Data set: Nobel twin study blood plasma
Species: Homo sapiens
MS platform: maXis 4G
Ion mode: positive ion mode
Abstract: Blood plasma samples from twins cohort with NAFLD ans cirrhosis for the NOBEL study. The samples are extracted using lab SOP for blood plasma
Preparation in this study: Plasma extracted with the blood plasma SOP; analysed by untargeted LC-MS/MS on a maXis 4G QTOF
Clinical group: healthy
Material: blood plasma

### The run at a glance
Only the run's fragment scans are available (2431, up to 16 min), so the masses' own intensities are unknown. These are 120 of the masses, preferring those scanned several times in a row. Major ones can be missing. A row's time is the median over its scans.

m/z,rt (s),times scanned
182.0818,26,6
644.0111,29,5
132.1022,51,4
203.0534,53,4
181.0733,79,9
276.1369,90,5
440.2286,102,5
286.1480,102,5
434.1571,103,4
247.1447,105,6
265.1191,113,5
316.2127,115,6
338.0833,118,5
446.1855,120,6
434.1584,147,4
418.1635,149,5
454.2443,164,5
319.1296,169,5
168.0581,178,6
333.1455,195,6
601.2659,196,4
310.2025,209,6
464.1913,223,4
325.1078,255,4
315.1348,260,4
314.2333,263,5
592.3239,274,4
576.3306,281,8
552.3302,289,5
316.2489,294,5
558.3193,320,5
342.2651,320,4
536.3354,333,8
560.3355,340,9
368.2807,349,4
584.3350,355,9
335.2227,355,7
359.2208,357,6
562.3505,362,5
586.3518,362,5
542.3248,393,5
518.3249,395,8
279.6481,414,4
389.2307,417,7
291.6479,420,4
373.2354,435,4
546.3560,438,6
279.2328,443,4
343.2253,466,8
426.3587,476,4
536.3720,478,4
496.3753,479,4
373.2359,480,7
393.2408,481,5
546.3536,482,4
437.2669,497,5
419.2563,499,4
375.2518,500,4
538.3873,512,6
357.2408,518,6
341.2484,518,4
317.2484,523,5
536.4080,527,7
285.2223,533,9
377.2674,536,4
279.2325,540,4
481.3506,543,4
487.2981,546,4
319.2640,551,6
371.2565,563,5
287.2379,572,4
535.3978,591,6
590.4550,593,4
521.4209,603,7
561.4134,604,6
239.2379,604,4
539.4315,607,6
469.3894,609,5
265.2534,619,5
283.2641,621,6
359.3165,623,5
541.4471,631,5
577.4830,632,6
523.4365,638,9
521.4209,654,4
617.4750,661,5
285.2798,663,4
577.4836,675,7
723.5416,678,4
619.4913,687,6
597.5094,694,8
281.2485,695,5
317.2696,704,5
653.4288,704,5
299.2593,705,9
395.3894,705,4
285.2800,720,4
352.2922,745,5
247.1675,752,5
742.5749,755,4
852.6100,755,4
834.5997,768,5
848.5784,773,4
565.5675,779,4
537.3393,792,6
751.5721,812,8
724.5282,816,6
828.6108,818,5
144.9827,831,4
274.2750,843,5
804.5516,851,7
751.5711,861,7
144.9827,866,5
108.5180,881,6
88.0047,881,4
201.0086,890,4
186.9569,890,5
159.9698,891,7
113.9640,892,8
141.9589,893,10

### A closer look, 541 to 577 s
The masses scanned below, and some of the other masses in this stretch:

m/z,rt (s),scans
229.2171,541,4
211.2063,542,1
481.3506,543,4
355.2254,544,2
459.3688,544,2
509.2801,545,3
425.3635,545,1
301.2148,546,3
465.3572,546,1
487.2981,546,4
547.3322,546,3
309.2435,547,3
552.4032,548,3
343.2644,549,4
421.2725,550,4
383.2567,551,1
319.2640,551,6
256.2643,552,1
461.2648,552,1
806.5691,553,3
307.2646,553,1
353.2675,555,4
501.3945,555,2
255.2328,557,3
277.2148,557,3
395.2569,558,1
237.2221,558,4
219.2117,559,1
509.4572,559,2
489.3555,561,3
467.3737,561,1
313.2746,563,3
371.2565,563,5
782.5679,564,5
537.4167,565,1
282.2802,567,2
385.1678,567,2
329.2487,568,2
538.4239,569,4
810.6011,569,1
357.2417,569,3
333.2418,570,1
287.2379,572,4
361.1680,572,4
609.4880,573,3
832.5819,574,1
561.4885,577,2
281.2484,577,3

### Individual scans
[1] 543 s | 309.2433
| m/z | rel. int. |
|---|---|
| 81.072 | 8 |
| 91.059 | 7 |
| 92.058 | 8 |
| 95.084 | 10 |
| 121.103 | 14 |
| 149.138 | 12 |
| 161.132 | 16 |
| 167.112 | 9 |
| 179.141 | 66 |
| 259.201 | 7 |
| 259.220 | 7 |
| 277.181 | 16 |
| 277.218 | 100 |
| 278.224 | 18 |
C19H33O3+; most likely C19H32O3 as [M+H]+. No structure assigned.

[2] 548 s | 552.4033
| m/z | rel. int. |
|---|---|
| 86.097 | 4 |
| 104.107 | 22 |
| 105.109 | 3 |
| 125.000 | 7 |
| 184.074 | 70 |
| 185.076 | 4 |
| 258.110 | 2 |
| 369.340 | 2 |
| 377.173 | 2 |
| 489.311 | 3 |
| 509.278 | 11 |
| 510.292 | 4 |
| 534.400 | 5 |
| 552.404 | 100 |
LPC 20:0, C28H58NO7P, [M+H]+; lysophosphatidylcholine by its class-specific fragments. The spectrum gives chain length, not branching or attachment site.
Fragment ions: 86.097 = C5H12N+ | 104.107 = C5H14NO+ | 125.000 = C2H6O4P+ | 184.074 = C5H15NO4P+ | 552.404 = C28H59NO7P+ (precursor)

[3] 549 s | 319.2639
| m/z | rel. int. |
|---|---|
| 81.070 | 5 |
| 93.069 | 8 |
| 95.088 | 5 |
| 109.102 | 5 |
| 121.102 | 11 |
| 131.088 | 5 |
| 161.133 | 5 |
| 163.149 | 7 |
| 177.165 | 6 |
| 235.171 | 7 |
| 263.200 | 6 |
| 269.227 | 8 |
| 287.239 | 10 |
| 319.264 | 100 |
Ion formula C21H35O2+; adduct and structure open.
Fragment ions: 81.070 = C6H9+ | 93.069 = C7H9+ | 109.102 = C8H13+ | 121.102 = C9H13+ | 161.133 = C12H17+ | 163.149 = C12H19+ | 177.165 = C13H21+ | 235.171 = C15H23O2+ (loss of C6H12) | 263.200 = C17H27O2+ (loss of C4H8) | 269.227 = C20H29+ | 287.239 = C20H31O+ (loss of CH4O) | 319.264 = C21H35O2+ (precursor)

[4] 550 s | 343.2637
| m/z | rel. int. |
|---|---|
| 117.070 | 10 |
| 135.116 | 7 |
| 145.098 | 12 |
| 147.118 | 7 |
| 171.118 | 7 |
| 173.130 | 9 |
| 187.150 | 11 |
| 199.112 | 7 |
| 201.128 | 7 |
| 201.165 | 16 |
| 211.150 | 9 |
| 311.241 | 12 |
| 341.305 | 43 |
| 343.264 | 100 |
Tentative composition C23H35O2+.

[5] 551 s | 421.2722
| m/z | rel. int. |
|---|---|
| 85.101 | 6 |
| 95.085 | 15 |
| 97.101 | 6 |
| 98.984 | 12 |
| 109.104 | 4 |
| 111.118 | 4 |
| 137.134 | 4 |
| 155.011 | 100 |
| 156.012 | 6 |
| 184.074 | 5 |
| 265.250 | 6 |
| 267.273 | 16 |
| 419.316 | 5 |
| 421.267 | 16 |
Tentative composition C21H42O6P+.
Fragment ions: 85.101 = C6H13+ | 95.085 = C7H11+ | 97.101 = C7H13+ | 98.984 = H4O4P+ | 111.118 = C8H15+ | 155.011 = C3H8O5P+

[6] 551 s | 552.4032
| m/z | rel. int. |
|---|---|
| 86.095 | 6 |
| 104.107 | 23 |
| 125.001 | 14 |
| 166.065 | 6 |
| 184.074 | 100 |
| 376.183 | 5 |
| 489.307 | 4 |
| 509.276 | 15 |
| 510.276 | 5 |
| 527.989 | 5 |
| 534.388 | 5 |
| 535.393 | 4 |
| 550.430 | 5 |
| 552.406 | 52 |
Level 3: LPC 20:0 | C28H58NO7P | [M+H]+.
Fragment ions: 104.107 = C5H14NO+ | 166.065 = C12H8N+ | 184.074 = C5H15NO4P+ | 552.406 = C28H59NO7P+ (precursor)

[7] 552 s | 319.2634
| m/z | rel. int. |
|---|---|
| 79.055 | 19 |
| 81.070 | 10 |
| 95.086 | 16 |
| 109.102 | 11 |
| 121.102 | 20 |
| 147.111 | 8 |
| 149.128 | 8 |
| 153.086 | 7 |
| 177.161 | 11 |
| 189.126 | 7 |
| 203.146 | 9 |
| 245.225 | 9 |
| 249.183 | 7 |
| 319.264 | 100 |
Ion formula C21H35O2+; adduct and structure open.

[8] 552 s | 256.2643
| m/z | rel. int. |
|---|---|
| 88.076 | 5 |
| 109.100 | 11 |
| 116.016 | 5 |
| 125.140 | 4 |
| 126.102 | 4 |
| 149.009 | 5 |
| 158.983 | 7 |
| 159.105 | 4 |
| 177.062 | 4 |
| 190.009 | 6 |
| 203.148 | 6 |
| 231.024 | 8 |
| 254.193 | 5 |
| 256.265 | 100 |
Tentative composition C16H34NO+.

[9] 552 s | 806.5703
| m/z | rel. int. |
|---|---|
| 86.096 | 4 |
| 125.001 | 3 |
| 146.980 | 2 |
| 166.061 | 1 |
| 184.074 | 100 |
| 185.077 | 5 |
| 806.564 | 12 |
Lipid: PC 38:6 (C46H80NO8P, [M+H]+). Only the total of carbons and double bonds is known.
Fragment ions: 184.074 = C5H15NO4P+ | 806.564 = C46H81NO8P+ (precursor)

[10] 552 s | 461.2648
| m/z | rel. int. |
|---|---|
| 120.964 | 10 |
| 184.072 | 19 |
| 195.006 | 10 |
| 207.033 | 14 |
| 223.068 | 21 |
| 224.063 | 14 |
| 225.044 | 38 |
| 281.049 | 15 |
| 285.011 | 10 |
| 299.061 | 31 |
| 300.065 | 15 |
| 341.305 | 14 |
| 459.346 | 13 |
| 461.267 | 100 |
No annotation.

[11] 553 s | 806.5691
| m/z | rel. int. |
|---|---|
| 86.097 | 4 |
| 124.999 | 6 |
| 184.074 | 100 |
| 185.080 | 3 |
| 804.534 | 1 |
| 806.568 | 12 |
Fragments are those of a phosphatidylcholine. Mass fits PC 38:6, C46H80NO8P, as [M+H]+. Sum composition; the individual chains are not resolved.
Fragment ions: 184.074 = C5H15NO4P+ | 806.568 = C46H81NO8P+ (precursor)

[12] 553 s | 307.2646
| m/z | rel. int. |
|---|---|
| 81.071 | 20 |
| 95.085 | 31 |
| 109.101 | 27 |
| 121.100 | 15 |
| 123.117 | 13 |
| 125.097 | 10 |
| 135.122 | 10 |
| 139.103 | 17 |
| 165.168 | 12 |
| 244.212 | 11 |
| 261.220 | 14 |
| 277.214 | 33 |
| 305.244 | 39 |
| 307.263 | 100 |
Ion formula C20H35O2+; adduct and structure open.

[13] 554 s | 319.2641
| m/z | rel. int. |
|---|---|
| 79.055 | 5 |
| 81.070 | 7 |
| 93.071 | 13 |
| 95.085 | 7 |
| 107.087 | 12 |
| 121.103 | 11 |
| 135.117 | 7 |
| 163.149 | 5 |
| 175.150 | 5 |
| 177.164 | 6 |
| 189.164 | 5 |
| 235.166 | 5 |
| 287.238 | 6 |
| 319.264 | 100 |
Ion formula C21H35O2+; adduct and structure open.
Fragment ions: 79.055 = C6H7+ | 81.070 = C6H9+ | 93.071 = C7H9+ | 95.085 = C7H11+ | 107.087 = C8H11+ | 135.117 = C10H15+ | 163.149 = C12H19+ | 175.150 = C13H19+ | 177.164 = C13H21+ | 189.164 = C14H21+ | 287.238 = C20H31O+ (loss of CH4O) | 319.264 = C21H35O2+ (precursor)

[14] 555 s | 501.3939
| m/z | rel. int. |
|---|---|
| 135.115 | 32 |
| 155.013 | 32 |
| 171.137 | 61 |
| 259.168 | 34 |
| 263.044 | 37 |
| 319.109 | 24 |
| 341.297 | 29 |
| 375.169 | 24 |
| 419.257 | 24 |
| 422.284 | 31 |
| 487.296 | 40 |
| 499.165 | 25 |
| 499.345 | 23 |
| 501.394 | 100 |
Tentative composition C32H53O4+. A better scan would help confirm this. Some main peaks are unassigned, so the spectrum may be mixed.

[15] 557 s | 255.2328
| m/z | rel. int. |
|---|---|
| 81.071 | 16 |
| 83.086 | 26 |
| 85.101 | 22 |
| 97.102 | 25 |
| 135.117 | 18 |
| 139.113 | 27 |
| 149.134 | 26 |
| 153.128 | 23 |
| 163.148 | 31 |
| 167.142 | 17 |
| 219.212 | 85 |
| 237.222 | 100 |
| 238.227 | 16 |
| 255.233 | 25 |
Ion formula C16H31O2+; adduct and structure open.
Fragment ions: 81.071 = C6H9+ | 83.086 = C6H11+ | 85.101 = C6H13+ | 97.102 = C7H13+ | 135.117 = C10H15+ | 139.113 = C9H15O+ | 153.128 = C10H17O+ | 219.212 = C16H27+ (loss of 2 H2O) | 237.222 = C16H29O+ (loss of H2O) | 255.233 = C16H31O2+ (precursor)

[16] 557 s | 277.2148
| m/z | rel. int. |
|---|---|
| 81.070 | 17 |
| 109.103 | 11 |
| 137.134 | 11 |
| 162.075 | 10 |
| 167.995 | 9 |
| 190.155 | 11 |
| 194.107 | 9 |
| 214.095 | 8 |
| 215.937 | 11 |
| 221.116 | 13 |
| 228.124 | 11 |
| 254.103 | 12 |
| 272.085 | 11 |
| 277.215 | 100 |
Ion formula C16H30NaO2+; adduct and structure open. This ion alone may not settle the call.

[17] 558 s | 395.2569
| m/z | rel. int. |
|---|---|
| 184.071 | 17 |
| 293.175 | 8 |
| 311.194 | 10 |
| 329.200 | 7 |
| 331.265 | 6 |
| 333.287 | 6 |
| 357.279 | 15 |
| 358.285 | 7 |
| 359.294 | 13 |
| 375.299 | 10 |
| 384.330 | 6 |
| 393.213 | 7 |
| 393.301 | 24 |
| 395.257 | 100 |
Unknown.

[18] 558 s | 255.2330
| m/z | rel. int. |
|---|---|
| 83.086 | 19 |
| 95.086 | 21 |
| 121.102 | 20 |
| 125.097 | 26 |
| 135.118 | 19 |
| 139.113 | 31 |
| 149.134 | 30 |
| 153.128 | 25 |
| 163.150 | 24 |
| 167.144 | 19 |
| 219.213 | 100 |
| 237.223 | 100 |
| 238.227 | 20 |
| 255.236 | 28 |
Ion formula C16H31O2+; adduct and structure open.
Fragment ions: 83.086 = C6H11+ | 95.086 = C7H11+ | 121.102 = C9H13+ | 125.097 = C8H13O+ | 135.118 = C10H15+ | 139.113 = C9H15O+ | 153.128 = C10H17O+ | 167.144 = C11H19O+ (loss of C5H12O) | 219.213 = C16H27+ (loss of 2 H2O) | 237.223 = C16H29O+ (loss of H2O)

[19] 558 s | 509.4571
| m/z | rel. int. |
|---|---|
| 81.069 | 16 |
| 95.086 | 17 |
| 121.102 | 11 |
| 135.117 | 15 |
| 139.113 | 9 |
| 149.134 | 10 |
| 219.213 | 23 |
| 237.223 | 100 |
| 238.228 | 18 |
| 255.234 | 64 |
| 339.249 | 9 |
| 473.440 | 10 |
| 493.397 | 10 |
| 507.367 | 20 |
Tentative composition C32H61O4+. A better scan would help confirm this.
Fragment ions: 95.086 = C7H11+ | 121.102 = C9H13+ | 135.117 = C10H15+ | 219.213 = C16H27+ | 237.223 = C16H29O+ | 255.234 = C16H31O2+

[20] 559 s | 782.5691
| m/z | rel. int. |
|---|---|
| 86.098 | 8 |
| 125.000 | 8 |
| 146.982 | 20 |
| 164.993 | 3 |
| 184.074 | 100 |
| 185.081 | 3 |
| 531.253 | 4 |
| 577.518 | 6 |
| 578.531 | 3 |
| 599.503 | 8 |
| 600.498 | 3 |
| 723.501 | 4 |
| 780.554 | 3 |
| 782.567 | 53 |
Ion formula C42H82NNaO8P+; adduct and structure open. Likely class: Glycerophospholipids.
Fragment ions: 86.098 = C5H12N+ | 146.982 = C2H5NaO4P+ | 782.567 = C42H82NNaO8P+ (precursor)

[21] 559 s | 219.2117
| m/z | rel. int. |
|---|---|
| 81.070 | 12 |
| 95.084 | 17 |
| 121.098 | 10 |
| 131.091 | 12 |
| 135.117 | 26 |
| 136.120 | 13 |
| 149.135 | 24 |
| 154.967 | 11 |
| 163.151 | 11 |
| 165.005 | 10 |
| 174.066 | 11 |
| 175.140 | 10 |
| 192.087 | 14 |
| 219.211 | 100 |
Tentative composition C16H27+.

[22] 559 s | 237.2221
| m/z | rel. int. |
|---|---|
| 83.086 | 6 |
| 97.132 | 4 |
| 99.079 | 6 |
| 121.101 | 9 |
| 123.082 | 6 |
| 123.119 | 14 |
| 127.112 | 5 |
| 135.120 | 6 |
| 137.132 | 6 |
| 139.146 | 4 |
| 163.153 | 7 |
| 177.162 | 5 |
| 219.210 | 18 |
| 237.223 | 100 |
Ion formula C16H29O+; adduct and structure open.

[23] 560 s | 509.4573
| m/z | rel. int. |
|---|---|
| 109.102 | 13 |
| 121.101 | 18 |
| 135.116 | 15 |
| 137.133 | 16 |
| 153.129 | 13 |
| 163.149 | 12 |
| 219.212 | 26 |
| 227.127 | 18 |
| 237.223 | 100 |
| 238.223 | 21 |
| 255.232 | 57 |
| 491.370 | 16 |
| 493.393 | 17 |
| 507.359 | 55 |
Ion formula C32H61O4+; adduct and structure open.
Fragment ions: 109.102 = C8H13+ | 121.101 = C9H13+ | 135.116 = C10H15+ | 137.133 = C10H17+ | 163.149 = C12H19+ | 219.212 = C16H27+ | 237.223 = C16H29O+ | 255.232 = C16H31O2+

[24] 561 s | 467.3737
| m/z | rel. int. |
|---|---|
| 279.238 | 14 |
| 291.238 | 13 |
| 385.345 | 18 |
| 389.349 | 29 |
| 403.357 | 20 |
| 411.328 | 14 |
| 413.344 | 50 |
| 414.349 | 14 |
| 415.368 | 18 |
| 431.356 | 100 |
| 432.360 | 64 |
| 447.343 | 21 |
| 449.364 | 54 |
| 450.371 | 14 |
Tentative composition C28H51O5+.

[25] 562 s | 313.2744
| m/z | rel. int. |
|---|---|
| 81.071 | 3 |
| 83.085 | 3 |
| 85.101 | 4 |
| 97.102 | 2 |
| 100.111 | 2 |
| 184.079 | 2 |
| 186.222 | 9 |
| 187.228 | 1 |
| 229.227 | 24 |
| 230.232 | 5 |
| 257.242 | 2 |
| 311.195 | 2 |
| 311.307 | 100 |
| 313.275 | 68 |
Ion formula C19H37O3+; adduct and structure open. A better scan would help confirm this. Some main peaks are unassigned, so the spectrum may be mixed.

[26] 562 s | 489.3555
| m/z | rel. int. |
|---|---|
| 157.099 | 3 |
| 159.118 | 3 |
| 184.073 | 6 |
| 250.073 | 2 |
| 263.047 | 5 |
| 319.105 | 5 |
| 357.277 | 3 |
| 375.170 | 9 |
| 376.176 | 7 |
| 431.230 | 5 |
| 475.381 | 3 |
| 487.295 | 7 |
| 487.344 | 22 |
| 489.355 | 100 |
Tentative composition C28H50NaO5+. A better scan would help confirm this.

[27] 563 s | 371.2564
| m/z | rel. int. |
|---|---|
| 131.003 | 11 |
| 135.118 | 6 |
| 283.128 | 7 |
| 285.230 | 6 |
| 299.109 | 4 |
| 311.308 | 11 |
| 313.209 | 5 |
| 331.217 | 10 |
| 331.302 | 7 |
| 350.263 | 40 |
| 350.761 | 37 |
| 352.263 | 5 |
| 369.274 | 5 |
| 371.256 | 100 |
Small ions: 135.118 C10H15+.

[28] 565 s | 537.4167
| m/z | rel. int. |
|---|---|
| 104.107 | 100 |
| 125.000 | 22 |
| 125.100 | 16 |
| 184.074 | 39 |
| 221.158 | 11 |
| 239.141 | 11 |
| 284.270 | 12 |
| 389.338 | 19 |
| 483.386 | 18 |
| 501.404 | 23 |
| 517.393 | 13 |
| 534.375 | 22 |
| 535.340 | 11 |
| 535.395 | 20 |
Precursor loses 3 H2O to 483.386. Small ions: 104.107 C5H14NO+.

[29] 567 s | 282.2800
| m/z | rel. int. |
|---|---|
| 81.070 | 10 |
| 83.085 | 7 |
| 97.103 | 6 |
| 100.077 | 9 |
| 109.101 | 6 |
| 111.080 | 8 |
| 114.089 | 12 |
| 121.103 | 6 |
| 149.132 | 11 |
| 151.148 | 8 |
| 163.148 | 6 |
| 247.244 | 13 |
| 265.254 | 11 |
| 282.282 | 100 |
Precursor loses NH3 to 265.254. Small ions: 151.148 C11H19+, 109.101 C8H13+, 100.077 C5H10NO+, 83.085 C6H11+, 81.070 C6H9+.

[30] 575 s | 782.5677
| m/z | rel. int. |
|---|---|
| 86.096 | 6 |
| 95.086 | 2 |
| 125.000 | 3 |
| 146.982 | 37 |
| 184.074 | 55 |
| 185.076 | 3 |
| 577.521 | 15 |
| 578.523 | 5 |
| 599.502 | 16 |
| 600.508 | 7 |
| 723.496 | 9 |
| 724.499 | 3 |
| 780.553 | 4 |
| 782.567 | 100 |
Ion formula C42H82NNaO8P+; adduct and structure open. Likely class: Glycerophospholipids.
Fragment ions: 86.096 = C5H12N+ | 146.982 = C2H5NaO4P+ | 723.496 = C39H73NaO8P+ (loss of C3H9N) | 782.567 = C42H82NNaO8P+ (precursor)

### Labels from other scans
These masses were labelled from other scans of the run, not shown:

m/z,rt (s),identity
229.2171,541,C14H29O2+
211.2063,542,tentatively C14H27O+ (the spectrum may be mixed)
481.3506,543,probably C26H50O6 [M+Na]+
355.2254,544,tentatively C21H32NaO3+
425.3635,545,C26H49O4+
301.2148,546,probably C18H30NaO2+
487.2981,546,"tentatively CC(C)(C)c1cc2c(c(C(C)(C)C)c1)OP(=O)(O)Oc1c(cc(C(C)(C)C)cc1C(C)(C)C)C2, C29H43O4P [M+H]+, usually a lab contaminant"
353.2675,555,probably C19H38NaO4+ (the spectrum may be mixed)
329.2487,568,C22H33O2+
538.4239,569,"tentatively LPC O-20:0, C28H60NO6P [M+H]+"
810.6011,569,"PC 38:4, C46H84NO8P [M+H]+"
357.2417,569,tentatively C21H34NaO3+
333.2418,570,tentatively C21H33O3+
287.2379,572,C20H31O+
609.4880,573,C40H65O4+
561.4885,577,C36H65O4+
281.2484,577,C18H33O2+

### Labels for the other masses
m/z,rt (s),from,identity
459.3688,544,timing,probably [M+H]+ of the molecule that gives 481.3506 (C26H50O6)
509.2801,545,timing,"probably [M+Na]+ of the molecule that gives 487.2981 (C29H43O4P), usually a lab contaminant"
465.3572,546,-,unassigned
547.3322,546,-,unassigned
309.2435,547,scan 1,probably C19H32O3 [M+H]+
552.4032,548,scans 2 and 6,"LPC 20:0, C28H58NO7P [M+H]+"
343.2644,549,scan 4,tentatively C23H35O2+
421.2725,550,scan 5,tentatively C21H42O6P+
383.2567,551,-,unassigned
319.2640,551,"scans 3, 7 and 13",C21H35O2+
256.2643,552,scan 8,tentatively C16H34NO+
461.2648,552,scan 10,unassigned
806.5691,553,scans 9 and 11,"PC 38:6, C46H80NO8P [M+H]+"
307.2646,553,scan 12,probably C20H35O2+
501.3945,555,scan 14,tentatively C32H53O4+ (the spectrum may be mixed)
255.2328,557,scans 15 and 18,C16H31O2+
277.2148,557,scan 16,probably C16H30NaO2+
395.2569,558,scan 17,unassigned
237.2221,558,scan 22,probably C16H29O+
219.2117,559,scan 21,tentatively C16H27+
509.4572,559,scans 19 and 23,tentatively C32H61O4+
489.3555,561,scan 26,tentatively C28H50NaO5+
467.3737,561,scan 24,tentatively C28H51O5+
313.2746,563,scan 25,probably C19H37O3+ (the spectrum may be mixed)
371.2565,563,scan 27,unassigned
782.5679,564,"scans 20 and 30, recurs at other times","C42H82NNaO8P+ (perhaps background, or a peak's tail)"
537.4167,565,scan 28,unassigned
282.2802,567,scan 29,unassigned
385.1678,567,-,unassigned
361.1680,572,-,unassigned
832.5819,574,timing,probably [M+Na]+ of the molecule that gives 810.6011 (PC 38:4)

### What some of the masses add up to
- At 543 s, 2 masses probably come from one molecule, C26H50O6: 481.3506 [M+Na]+ and 459.3688 [M+H]+.
- At 546 s, 2 masses probably come from one molecule, tentatively CC(C)(C)c1cc2c(c(C(C)(C)C)c1)OP(=O)(O)Oc1c(cc(C(C)(C)C)cc1C(C)(C)C)C2 (C29H43O4P), usually a lab contaminant: 487.2981 [M+H]+ and 509.2801 [M+Na]+.
- At 569 s, 2 masses probably come from one molecule, PC 38:4 (C46H84NO8P): 810.6011 [M+H]+ and 832.5819 [M+Na]+.